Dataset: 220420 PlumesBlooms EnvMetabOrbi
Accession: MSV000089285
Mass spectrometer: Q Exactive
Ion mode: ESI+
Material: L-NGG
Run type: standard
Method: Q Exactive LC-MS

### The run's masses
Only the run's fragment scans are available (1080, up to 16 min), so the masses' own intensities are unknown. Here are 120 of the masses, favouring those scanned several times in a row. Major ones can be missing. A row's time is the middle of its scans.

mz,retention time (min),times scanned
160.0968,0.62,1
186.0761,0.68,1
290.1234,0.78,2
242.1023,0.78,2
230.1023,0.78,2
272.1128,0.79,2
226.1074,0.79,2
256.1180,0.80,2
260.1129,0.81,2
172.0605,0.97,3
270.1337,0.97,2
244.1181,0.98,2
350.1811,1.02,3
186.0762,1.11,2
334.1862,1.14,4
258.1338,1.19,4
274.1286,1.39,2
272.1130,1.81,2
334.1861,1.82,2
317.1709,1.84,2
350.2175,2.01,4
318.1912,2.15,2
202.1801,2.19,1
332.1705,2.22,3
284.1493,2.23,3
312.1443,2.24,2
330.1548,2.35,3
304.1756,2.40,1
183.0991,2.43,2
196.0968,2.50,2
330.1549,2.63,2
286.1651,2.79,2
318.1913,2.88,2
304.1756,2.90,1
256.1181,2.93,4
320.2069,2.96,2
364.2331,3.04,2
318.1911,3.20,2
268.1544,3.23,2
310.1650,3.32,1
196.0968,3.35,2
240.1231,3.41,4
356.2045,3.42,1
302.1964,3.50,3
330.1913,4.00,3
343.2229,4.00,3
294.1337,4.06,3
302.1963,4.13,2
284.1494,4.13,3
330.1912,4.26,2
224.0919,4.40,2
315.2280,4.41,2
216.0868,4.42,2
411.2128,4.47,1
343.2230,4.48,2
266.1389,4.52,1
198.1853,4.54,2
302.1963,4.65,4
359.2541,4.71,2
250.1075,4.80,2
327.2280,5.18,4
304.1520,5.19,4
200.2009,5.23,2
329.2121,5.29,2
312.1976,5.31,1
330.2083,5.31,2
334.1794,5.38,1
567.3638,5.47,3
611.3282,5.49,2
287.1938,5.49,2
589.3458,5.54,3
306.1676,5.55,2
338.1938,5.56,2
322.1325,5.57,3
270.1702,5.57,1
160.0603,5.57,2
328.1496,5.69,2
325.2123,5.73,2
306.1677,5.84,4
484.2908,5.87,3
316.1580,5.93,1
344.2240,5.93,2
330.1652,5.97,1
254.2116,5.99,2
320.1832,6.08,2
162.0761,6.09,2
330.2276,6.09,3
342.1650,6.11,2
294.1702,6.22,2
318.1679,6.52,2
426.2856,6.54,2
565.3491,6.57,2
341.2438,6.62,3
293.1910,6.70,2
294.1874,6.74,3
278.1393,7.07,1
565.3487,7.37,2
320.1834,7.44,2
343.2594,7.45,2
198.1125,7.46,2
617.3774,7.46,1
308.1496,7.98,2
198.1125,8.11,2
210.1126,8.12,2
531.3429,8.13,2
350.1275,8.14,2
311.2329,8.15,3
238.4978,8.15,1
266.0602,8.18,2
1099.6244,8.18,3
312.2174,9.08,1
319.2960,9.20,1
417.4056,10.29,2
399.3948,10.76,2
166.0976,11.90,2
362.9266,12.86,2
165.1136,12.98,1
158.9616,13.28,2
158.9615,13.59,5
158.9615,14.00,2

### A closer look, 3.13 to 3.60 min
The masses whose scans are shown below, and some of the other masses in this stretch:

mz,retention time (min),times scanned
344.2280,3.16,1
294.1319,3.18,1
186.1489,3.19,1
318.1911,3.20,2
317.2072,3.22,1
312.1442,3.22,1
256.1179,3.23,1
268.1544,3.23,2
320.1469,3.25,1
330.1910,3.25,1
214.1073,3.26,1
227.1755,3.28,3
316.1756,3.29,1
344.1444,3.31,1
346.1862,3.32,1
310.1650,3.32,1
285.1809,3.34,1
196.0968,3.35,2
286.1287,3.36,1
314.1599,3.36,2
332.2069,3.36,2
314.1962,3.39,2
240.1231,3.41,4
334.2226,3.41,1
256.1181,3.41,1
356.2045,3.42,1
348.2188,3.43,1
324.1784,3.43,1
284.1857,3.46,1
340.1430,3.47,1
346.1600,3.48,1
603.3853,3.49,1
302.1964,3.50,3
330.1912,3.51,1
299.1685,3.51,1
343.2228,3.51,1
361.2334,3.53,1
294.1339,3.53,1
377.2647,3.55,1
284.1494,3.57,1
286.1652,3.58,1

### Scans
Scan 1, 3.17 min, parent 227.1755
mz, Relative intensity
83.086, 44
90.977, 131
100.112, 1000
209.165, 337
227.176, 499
Ion formula C12H23N2O2+; adduct and structure open.
Assigned peaks: 227.176 = precursor | 209.165 = C12H21N2O+ (H2O lost) | 100.112 = C6H14N+ (C6H9NO2 lost) | 83.086 = C6H11+ (C6H12N2O2 lost)

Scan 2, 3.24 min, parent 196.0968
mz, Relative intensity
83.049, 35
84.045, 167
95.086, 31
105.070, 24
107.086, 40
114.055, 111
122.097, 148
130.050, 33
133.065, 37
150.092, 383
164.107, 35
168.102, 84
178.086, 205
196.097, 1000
Ion formula C10H14NO3+; adduct and structure open.
Assigned peaks: 196.097 = precursor | 178.086 = C10H12NO2+ (H2O lost) | 168.102 = C9H14NO2+ (CO lost) | 150.092 = C9H12NO+ (CH2O2 lost) | 133.065 = C9H9O+ (CH5NO2 lost) | 122.097 = C8H12N+ (C2H2O3 lost) | 114.055 = C5H8NO2+ (C5H6O lost) | 107.086 = C8H11+ (C2H3NO3 lost) | 105.070 = C8H9+ (C2H5NO3 lost) | 95.086 = C7H11+ (C3H3NO3 lost) | 84.045 = C4H6NO+ (C6H8O2 lost) | 83.049 = C5H7O+ (C5H7NO2 lost)

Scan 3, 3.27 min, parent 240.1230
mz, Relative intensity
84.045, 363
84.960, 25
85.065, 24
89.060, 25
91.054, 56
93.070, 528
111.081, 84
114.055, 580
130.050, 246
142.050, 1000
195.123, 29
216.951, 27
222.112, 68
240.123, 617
Ion formula C12H18NO4+; adduct and structure open.
Assigned peaks: 240.123 = precursor | 222.112 = C12H16NO3+ (H2O lost) | 114.055 = C5H8NO2+ (C7H10O2 lost) | 111.081 = C7H11O+ (C5H7NO3 lost) | 93.070 = C7H9+ (C5H9NO4 lost) | 91.054 = C7H7+ (C5H11NO4 lost) | 84.045 = C4H6NO+ (C8H12O3 lost)

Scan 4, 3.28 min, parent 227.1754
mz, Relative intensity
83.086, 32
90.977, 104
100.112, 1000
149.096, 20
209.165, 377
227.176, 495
Ion formula C12H23N2O2+; adduct and structure open.
Assigned peaks: 227.176 = precursor | 209.165 = C12H21N2O+ (H2O lost) | 100.112 = C6H14N+ (C6H9NO2 lost)

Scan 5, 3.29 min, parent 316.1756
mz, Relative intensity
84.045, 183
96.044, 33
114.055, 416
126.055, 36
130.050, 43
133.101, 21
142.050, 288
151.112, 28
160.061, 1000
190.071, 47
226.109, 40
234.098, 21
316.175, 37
Ion C15H26NO6+, likely [M+H]+ of C15H25NO6; structure open. Class: Carboxylic acids and derivatives.
Assigned peaks: 316.175 = precursor | 226.109 = C11H16NO4+ (C4H10O2 lost) | 190.071 = C7H12NO5+ (C8H14O lost) | 160.061 = C6H10NO4+ (C9H16O2 lost) | 114.055 = C5H8NO2+ | 84.045 = C4H6NO+

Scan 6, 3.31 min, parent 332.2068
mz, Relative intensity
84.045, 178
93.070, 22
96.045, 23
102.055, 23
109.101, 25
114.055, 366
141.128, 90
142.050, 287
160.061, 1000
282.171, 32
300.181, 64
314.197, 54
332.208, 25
Ion C16H30NO6+, likely [M+H]+ of C16H29NO6; structure open. Class: Carboxylic acids and derivatives.
Assigned peaks: 332.208 = precursor | 314.197 = C16H28NO5+ (H2O lost) | 300.181 = C15H26NO5+ (CH4O lost) | 160.061 = C6H10NO4+ (C10H20O2 lost) | 141.128 = C9H17O+ (C7H13NO5 lost) | 114.055 = C5H8NO2+ | 84.045 = C4H6NO+

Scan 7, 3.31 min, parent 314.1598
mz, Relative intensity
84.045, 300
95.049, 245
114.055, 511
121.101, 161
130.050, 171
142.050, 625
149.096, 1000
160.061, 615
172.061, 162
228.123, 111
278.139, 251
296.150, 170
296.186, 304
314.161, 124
Ion formula C15H24NO6+; adduct and structure open.
Assigned peaks: 314.161 = precursor | 296.150 = C15H22NO5+ (H2O lost) | 278.139 = C15H20NO4+ (2 H2O lost) | 228.123 = C11H18NO4+ (C4H6O2 lost) | 172.061 = C7H10NO4+ (C8H14O2 lost) | 160.061 = C6H10NO4+ (C9H14O2 lost) | 149.096 = C10H13O+ (C5H11NO5 lost) | 121.101 = C9H13+ (C6H11NO6 lost) | 114.055 = C5H8NO2+ | 95.049 = C6H7O+ | 84.045 = C4H6NO+

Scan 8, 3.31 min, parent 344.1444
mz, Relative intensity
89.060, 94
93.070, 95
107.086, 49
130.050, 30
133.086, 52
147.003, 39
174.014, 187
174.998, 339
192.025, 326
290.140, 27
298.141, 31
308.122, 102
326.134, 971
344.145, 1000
Precursor loses H2O to 326.134. Low-mass fragments fit 133.086 C6H13O3+, 107.086 C8H11+, 93.070 C7H9+, 89.060 C4H9O2+. Candidate ion formulas, none certain: C17H27ClNO2S+ 0.17; C16H27NO3PS+ 0.09. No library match.

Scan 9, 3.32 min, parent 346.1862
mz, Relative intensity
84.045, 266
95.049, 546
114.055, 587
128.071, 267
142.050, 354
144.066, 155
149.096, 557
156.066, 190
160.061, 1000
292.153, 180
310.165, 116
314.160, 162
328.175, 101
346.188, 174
Ion C16H28NO7+, likely [M+H]+ of C16H27NO7; structure open. Class: Carboxylic acids and derivatives.
Assigned peaks: 346.188 = precursor | 328.175 = C16H26NO6+ (H2O lost) | 314.160 = C15H24NO6+ (CH4O lost) | 310.165 = C16H24NO5+ (2 H2O lost) | 160.061 = C6H10NO4+ (C10H18O3 lost) | 156.066 = C7H10NO3+ (C9H18O4 lost) | 149.096 = C10H13O+ (C6H15NO6 lost) | 144.066 = C6H10NO3+ | 128.071 = C6H10NO2+ | 114.055 = C5H8NO2+ | 95.049 = C6H7O+ | 84.045 = C4H6NO+

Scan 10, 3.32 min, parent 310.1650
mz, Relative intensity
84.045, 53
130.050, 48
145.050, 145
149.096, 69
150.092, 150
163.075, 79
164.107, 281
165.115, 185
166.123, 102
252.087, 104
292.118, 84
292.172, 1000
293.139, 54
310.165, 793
Tentative composition C16H24NO5+. A better scan would help confirm this.

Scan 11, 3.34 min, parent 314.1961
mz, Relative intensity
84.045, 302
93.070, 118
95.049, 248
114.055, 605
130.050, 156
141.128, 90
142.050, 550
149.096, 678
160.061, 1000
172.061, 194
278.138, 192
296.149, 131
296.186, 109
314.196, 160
Ion C16H28NO5+, likely [M+H]+ of C16H27NO5; structure open. Class: Carboxylic acids and derivatives.
Assigned peaks: 314.196 = precursor | 296.186 = C16H26NO4+ (H2O lost) | 172.061 = C7H10NO4+ (C9H18O lost) | 160.061 = C6H10NO4+ (C10H18O lost) | 149.096 = C10H13O+ (C6H15NO4 lost) | 141.128 = C9H17O+ (C7H11NO4 lost) | 114.055 = C5H8NO2+ | 95.049 = C6H7O+ | 93.070 = C7H9+ | 84.045 = C4H6NO+

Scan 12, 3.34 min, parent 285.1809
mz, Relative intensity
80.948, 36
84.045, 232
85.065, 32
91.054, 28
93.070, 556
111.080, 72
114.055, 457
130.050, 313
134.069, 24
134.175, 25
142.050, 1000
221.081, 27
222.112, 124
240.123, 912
Ion formula C14H25N2O4+; adduct and structure open. This ion alone may not settle the call.
Assigned peaks: 240.123 = C12H18NO4+ (C2H7N lost) | 222.112 = C12H16NO3+ | 114.055 = C5H8NO2+ (C9H17NO2 lost) | 111.080 = C7H11O+ (C7H14N2O3 lost) | 93.070 = C7H9+ (C7H16N2O4 lost) | 84.045 = C4H6NO+

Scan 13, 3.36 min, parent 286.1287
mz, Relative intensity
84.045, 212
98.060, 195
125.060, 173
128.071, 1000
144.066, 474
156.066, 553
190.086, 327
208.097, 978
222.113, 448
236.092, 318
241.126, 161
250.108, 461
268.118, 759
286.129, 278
Ion C13H20NO6+, likely [M+H]+ of C13H19NO6; structure open.
Assigned peaks: 286.129 = precursor | 268.118 = C13H18NO5+ (H2O lost) | 250.108 = C13H16NO4+ (2 H2O lost) | 236.092 = C12H14NO4+ | 222.113 = C12H16NO3+ (CH2O2 + H2O lost) | 208.097 = C11H14NO3+ (C2H6O3 lost) | 190.086 = C11H12NO2+ | 156.066 = C7H10NO3+ (C6H10O3 lost) | 144.066 = C6H10NO3+ (C7H10O3 lost) | 128.071 = C6H10NO2+ (C7H10O4 lost) | 125.060 = C7H9O2+ (C6H11NO4 lost) | 98.060 = C5H8NO+ (C8H12O5 lost) | 84.045 = C4H6NO+

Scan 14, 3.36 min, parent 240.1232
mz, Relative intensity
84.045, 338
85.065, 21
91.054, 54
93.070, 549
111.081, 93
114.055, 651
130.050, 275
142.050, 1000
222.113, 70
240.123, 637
Ion formula C12H18NO4+; adduct and structure open.
Assigned peaks: 240.123 = precursor | 222.113 = C12H16NO3+ (H2O lost) | 114.055 = C5H8NO2+ (C7H10O2 lost) | 111.081 = C7H11O+ (C5H7NO3 lost) | 93.070 = C7H9+ (C5H9NO4 lost) | 91.054 = C7H7+ (C5H11NO4 lost) | 84.045 = C4H6NO+ (C8H12O3 lost)

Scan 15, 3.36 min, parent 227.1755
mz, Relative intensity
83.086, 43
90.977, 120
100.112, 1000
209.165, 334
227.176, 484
Ion formula C12H23N2O2+; adduct and structure open.
Assigned peaks: 227.176 = precursor | 209.165 = C12H21N2O+ (H2O lost) | 100.112 = C6H14N+ (C6H9NO2 lost) | 83.086 = C6H11+ (C6H12N2O2 lost)

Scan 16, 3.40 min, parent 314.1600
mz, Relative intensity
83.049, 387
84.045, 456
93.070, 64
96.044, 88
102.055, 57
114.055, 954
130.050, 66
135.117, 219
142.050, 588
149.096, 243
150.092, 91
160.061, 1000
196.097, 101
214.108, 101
Likely CC(=CCNC(CCC(=O)O)C(=O)O)CCC=C(C)C(=O)O or a close isomer (C15H23NO6, [M+H]+). Class: Carboxylic acids and derivatives.
Chance of each structure for C15H23NO6 [M+H]+: CC(=CCNC(CCC(=O)O)C(=O)O)CCC=C(C)C(=O)O: 44% | not listed: 56%
Assigned peaks: 214.108 = C10H16NO4+ (C5H8O2 lost) | 196.097 = C10H14NO3+ (C5H10O3 lost) | 160.061 = C6H10NO4+ (C9H14O2 lost) | 150.092 = C9H12NO+ (C6H12O5 lost) | 149.096 = C10H13O+ (C5H11NO5 lost) | 135.117 = C10H15+ (C5H9NO6 lost) | 114.055 = C5H8NO2+ | 102.055 = C4H8NO2+ | 96.044 = C5H6NO+ | 93.070 = C7H9+ | 84.045 = C4H6NO+ | 83.049 = C5H7O+

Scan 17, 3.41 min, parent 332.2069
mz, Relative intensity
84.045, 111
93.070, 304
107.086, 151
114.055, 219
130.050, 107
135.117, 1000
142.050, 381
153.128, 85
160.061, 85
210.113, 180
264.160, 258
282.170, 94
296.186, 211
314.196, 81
Ion C16H30NO6+, likely [M+H]+ of C16H29NO6; structure open.
Chance of each structure for C16H29NO6 [M+H]+: COC(C)(C)C(O)CCC(C)=CCNC(CCC(=O)O)C(=O)O (in silico): 19% | not listed: 81%
Assigned peaks: 314.196 = C16H28NO5+ (H2O lost) | 296.186 = C16H26NO4+ (2 H2O lost) | 282.170 = C15H24NO4+ | 264.160 = C15H22NO3+ | 160.061 = C6H10NO4+ (C10H20O2 lost) | 153.128 = C10H17O+ (C6H13NO5 lost) | 135.117 = C10H15+ (C6H15NO6 lost) | 114.055 = C5H8NO2+ | 107.086 = C8H11+ | 93.070 = C7H9+ | 84.045 = C4H6NO+

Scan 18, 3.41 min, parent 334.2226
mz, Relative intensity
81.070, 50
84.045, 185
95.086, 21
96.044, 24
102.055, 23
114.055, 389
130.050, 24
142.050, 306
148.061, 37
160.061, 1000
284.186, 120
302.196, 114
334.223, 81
Ion C16H32NO6+, likely [M+H]+ of C16H31NO6; structure open. Class: Carboxylic acids and derivatives.
Assigned peaks: 334.223 = precursor | 302.196 = C15H28NO5+ (CH4O lost) | 284.186 = C15H26NO4+ | 160.061 = C6H10NO4+ (C10H22O2 lost) | 114.055 = C5H8NO2+ | 84.045 = C4H6NO+ | 81.070 = C6H9+

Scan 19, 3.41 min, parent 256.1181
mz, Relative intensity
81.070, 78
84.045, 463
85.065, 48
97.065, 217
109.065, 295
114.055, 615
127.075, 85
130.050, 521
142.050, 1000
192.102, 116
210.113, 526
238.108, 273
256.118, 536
Ion C12H18NO5+, likely [M+H]+ of C12H17NO5; structure open. Class: Carboxylic acids and derivatives.
Assigned peaks: 256.118 = precursor | 238.108 = C12H16NO4+ (H2O lost) | 210.113 = C11H16NO3+ (CH2O2 lost) | 192.102 = C11H14NO2+ (CH2O2 + H2O lost) | 127.075 = C7H11O2+ (C5H7NO3 lost) | 114.055 = C5H8NO2+ (C7H10O3 lost) | 109.065 = C7H9O+ (C5H9NO4 lost) | 97.065 = C6H9O+ (C6H9NO4 lost) | 85.065 = C5H9O+ (C7H9NO4 lost) | 84.045 = C4H6NO+ (C8H12O4 lost) | 81.070 = C6H9+ (C6H9NO5 lost)

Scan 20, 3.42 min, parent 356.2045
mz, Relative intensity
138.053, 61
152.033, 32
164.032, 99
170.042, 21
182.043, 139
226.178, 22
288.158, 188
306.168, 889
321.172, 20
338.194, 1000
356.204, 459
Elutes with scan 18, and the two masses fit one molecule, C16H31NO6, as [M+H]+ there and [M+Na]+ here. That would make the ion C16H31NNaO6+.
Assigned peaks: 356.204 = precursor | 338.194 = C16H29NNaO5+ (H2O lost) | 182.043 = C6H9NNaO4+ (C10H22O2 lost) | 138.053 = C5H9NNaO2+

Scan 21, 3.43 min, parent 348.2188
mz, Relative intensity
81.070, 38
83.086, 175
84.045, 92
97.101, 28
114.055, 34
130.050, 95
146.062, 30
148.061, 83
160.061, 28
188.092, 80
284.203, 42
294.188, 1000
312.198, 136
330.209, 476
Precursor loses H2O to 330.209, 2 H2O to 312.198, 3 H2O to 294.188. Low-mass fragments fit 148.061 C5H10NO4+, 84.045 C4H6NO+, 83.086 C6H11+. No formula scored well. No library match.

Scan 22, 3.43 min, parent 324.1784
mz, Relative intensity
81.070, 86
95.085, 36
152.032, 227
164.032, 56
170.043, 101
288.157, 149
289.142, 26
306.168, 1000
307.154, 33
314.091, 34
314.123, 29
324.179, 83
Tentative composition C15H27NNaO5+.
Assigned peaks: 324.179 = precursor | 306.168 = C15H25NNaO4+ (H2O lost) | 170.043 = C5H9NNaO4+ (C10H18O lost) | 164.032 = C6H7NNaO3+ (C9H20O2 lost) | 152.032 = C5H7NNaO3+ (C10H20O2 lost) | 81.070 = C6H9+

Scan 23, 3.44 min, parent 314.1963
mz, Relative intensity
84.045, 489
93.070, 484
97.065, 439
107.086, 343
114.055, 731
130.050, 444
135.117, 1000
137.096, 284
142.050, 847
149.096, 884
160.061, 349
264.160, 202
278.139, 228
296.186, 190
Ion C16H28NO5+, likely [M+H]+ of C16H27NO5; structure open.
Assigned peaks: 296.186 = C16H26NO4+ (H2O lost) | 264.160 = C15H22NO3+ | 160.061 = C6H10NO4+ (C10H18O lost) | 149.096 = C10H13O+ (C6H15NO4 lost) | 137.096 = C9H13O+ (C7H15NO4 lost) | 135.117 = C10H15+ (C6H13NO5 lost) | 114.055 = C5H8NO2+ | 107.086 = C8H11+ | 97.065 = C6H9O+ | 93.070 = C7H9+ | 84.045 = C4H6NO+

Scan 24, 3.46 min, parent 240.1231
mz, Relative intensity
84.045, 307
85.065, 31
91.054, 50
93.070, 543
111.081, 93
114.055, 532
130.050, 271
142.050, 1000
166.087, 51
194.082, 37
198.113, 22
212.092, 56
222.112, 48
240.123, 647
Ion formula C12H18NO4+; adduct and structure open. Class: Carboxylic acids and derivatives.
Assigned peaks: 240.123 = precursor | 222.112 = C12H16NO3+ (H2O lost) | 212.092 = C10H14NO4+ (C2H4 lost) | 166.087 = C9H12NO2+ (C3H6O2 lost) | 114.055 = C5H8NO2+ (C7H10O2 lost) | 111.081 = C7H11O+ (C5H7NO3 lost) | 93.070 = C7H9+ (C5H9NO4 lost) | 91.054 = C7H7+ (C5H11NO4 lost) | 84.045 = C4H6NO+ (C8H12O3 lost)

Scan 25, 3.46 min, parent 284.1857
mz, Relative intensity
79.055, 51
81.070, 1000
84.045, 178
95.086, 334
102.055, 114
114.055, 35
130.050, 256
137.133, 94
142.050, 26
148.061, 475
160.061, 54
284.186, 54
[M+H]+ of N-geranyl-L-glutamic acid (C15H25NO4); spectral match. CC(C)=CCCC(C)=CCNC(CCC(=O)O)C(=O)O. (Organic acids and derivatives / Carboxylic acids and derivatives).
Assigned peaks: 284.186 = precursor | 160.061 = C6H10NO4+ (*CNC(CCC(=O)O)C(=O)O) | 148.061 = C5H10NO4+ (*NC(CCC(=O)O)C(=O)O) | 137.133 = C10H17+ (*CC=C(C)CCC=C(C)C) | 114.055 = C5H8NO2+ (C10H18O2 lost) | 102.055 = C4H8NO2+ (C11H18O2 lost) | 95.086 = C7H11+ (C8H15NO4 lost) | 84.045 = C4H6NO+ | 81.070 = C6H9+ | 79.055 = C6H7+

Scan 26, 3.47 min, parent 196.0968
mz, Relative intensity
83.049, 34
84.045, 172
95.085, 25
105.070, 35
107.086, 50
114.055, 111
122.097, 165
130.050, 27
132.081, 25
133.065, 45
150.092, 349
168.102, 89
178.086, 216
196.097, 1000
Ion formula C10H14NO3+; adduct and structure open.
Assigned peaks: 196.097 = precursor | 178.086 = C10H12NO2+ (H2O lost) | 168.102 = C9H14NO2+ (CO lost) | 150.092 = C9H12NO+ (CH2O2 lost) | 133.065 = C9H9O+ (CH5NO2 lost) | 132.081 = C9H10N+ (CH2O2 + H2O lost) | 122.097 = C8H12N+ (C2H2O3 lost) | 114.055 = C5H8NO2+ (C5H6O lost) | 107.086 = C8H11+ (C2H3NO3 lost) | 105.070 = C8H9+ (C2H5NO3 lost) | 95.085 = C7H11+ (C3H3NO3 lost) | 84.045 = C4H6NO+ (C6H8O2 lost) | 83.049 = C5H7O+ (C5H7NO2 lost)

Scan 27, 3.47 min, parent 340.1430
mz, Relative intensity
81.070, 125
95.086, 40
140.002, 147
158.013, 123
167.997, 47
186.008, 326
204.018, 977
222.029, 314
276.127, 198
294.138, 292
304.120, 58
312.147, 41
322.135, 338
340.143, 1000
Ion C16H23ClN3O3+, likely [M+H]+ of C16H22ClN3O3; structure open.
Chance of each structure for C16H22ClN3O3 [M+H]+: CC1C(Nc2cnn(CC(=O)O)c(=O)c2Cl)CC2CC1C2(C)C: 13% | Cn1c(CCCC(=O)O)nc2cc(N(CCO)CCCl)ccc21: 6% | CC1C2CC(CC(C)(C)C2)N1c1cnn(CC(=O)O)c(=O)c1Cl: 4% | not listed: 77%
Assigned peaks: 340.143 = precursor | 312.147 = C15H23ClN3O2+ (CO lost) | 294.138 = C15H21ClN3O+ (CH2O2 lost) | 276.127 = C15H19ClN3+ (CH2O2 + H2O lost) | 204.018 = C6H7ClN3O3+ (C10H16 lost) | 186.008 = C6H5ClN3O2+ (C10H18O lost) | 167.997 = C6H3ClN3O+ (C10H20O2 lost) | 158.013 = C5H5ClN3O+ (C11H18O2 lost) | 95.086 = C7H11+ | 81.070 = C6H9+

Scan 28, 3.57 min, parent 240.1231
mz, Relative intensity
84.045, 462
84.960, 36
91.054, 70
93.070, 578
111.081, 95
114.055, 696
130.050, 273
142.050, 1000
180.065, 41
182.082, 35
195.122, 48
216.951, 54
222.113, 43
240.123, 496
Ion formula C12H18NO4+; adduct and structure open. Class: Carboxylic acids and derivatives.
Assigned peaks: 240.123 = precursor | 222.113 = C12H16NO3+ (H2O lost) | 180.065 = C9H10NO3+ (C3H8O lost) | 114.055 = C5H8NO2+ (C7H10O2 lost) | 111.081 = C7H11O+ (C5H7NO3 lost) | 93.070 = C7H9+ (C5H9NO4 lost) | 91.054 = C7H7+ (C5H11NO4 lost) | 84.045 = C4H6NO+ (C8H12O3 lost)

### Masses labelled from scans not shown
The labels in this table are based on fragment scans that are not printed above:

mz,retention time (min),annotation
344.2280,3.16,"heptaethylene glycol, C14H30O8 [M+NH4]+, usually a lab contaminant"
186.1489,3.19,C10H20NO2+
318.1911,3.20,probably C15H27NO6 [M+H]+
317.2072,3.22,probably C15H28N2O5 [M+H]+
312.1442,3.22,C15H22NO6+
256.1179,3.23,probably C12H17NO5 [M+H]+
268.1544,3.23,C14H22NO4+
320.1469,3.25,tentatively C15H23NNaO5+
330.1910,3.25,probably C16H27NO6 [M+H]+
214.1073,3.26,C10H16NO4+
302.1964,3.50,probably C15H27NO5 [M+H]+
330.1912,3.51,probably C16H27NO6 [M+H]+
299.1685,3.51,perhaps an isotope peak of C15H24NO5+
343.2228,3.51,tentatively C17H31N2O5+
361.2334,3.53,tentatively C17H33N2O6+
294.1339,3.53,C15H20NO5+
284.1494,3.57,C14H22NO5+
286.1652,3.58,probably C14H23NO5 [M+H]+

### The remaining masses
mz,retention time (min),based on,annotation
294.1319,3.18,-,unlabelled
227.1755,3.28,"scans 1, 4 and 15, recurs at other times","C12H23N2O2+ (perhaps background, or a peak's tail)"
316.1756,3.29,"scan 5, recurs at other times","probably C15H25NO6 [M+H]+ (perhaps background, or a peak's tail)"
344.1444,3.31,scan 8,unlabelled
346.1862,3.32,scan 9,probably C16H27NO7 [M+H]+
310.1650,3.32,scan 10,tentatively C16H24NO5+
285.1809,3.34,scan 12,probably C14H25N2O4+
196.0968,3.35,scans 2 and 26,C10H14NO3+
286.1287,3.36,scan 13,probably C13H19NO6 [M+H]+
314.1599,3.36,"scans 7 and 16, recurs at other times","likely CC(=CCNC(CCC(=O)O)C(=O)O)CCC=C(C)C(=O)O or an isomer, C15H23NO6 [M+H]+ (perhaps background, or a peak's tail)"
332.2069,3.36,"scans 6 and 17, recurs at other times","probably C16H29NO6 [M+H]+ (perhaps background, or a peak's tail)"
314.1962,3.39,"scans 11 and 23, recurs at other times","probably C16H27NO5 [M+H]+ (perhaps background, or a peak's tail)"
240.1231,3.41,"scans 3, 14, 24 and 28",C12H18NO4+
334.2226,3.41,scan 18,probably C16H31NO6 [M+H]+
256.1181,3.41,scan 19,probably C12H17NO5 [M+H]+
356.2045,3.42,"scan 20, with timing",probably [M+Na]+ of the molecule that gives 334.2226 (C16H31NO6)
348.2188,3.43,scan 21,unlabelled
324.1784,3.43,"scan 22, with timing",probably [M+Na]+ of the molecule that gives 302.1964 (C15H27NO5)
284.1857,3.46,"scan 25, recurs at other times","putatively N-geranyl-L-glutamic acid, C15H25NO4 [M+H]+ (perhaps background, or a peak's tail)"
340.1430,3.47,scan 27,probably C16H22ClN3O3 [M+H]+
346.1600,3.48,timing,probably [M+2Na-H]+ of the molecule that gives 302.1964 (C15H27NO5)
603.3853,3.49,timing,probably [2M+H]+ of the molecule that gives 302.1964 (C15H27NO5)
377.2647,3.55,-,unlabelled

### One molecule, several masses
- At 3.41 min, 2 masses probably come from one molecule, C16H31NO6: 334.2226 [M+H]+ and 356.2045 [M+Na]+.
- At 3.50 min, 4 masses probably come from one molecule, C15H27NO5: 302.1964 [M+H]+, 324.1784 [M+Na]+, 346.1600 [M+2Na-H]+ and 603.3853 [2M+H]+.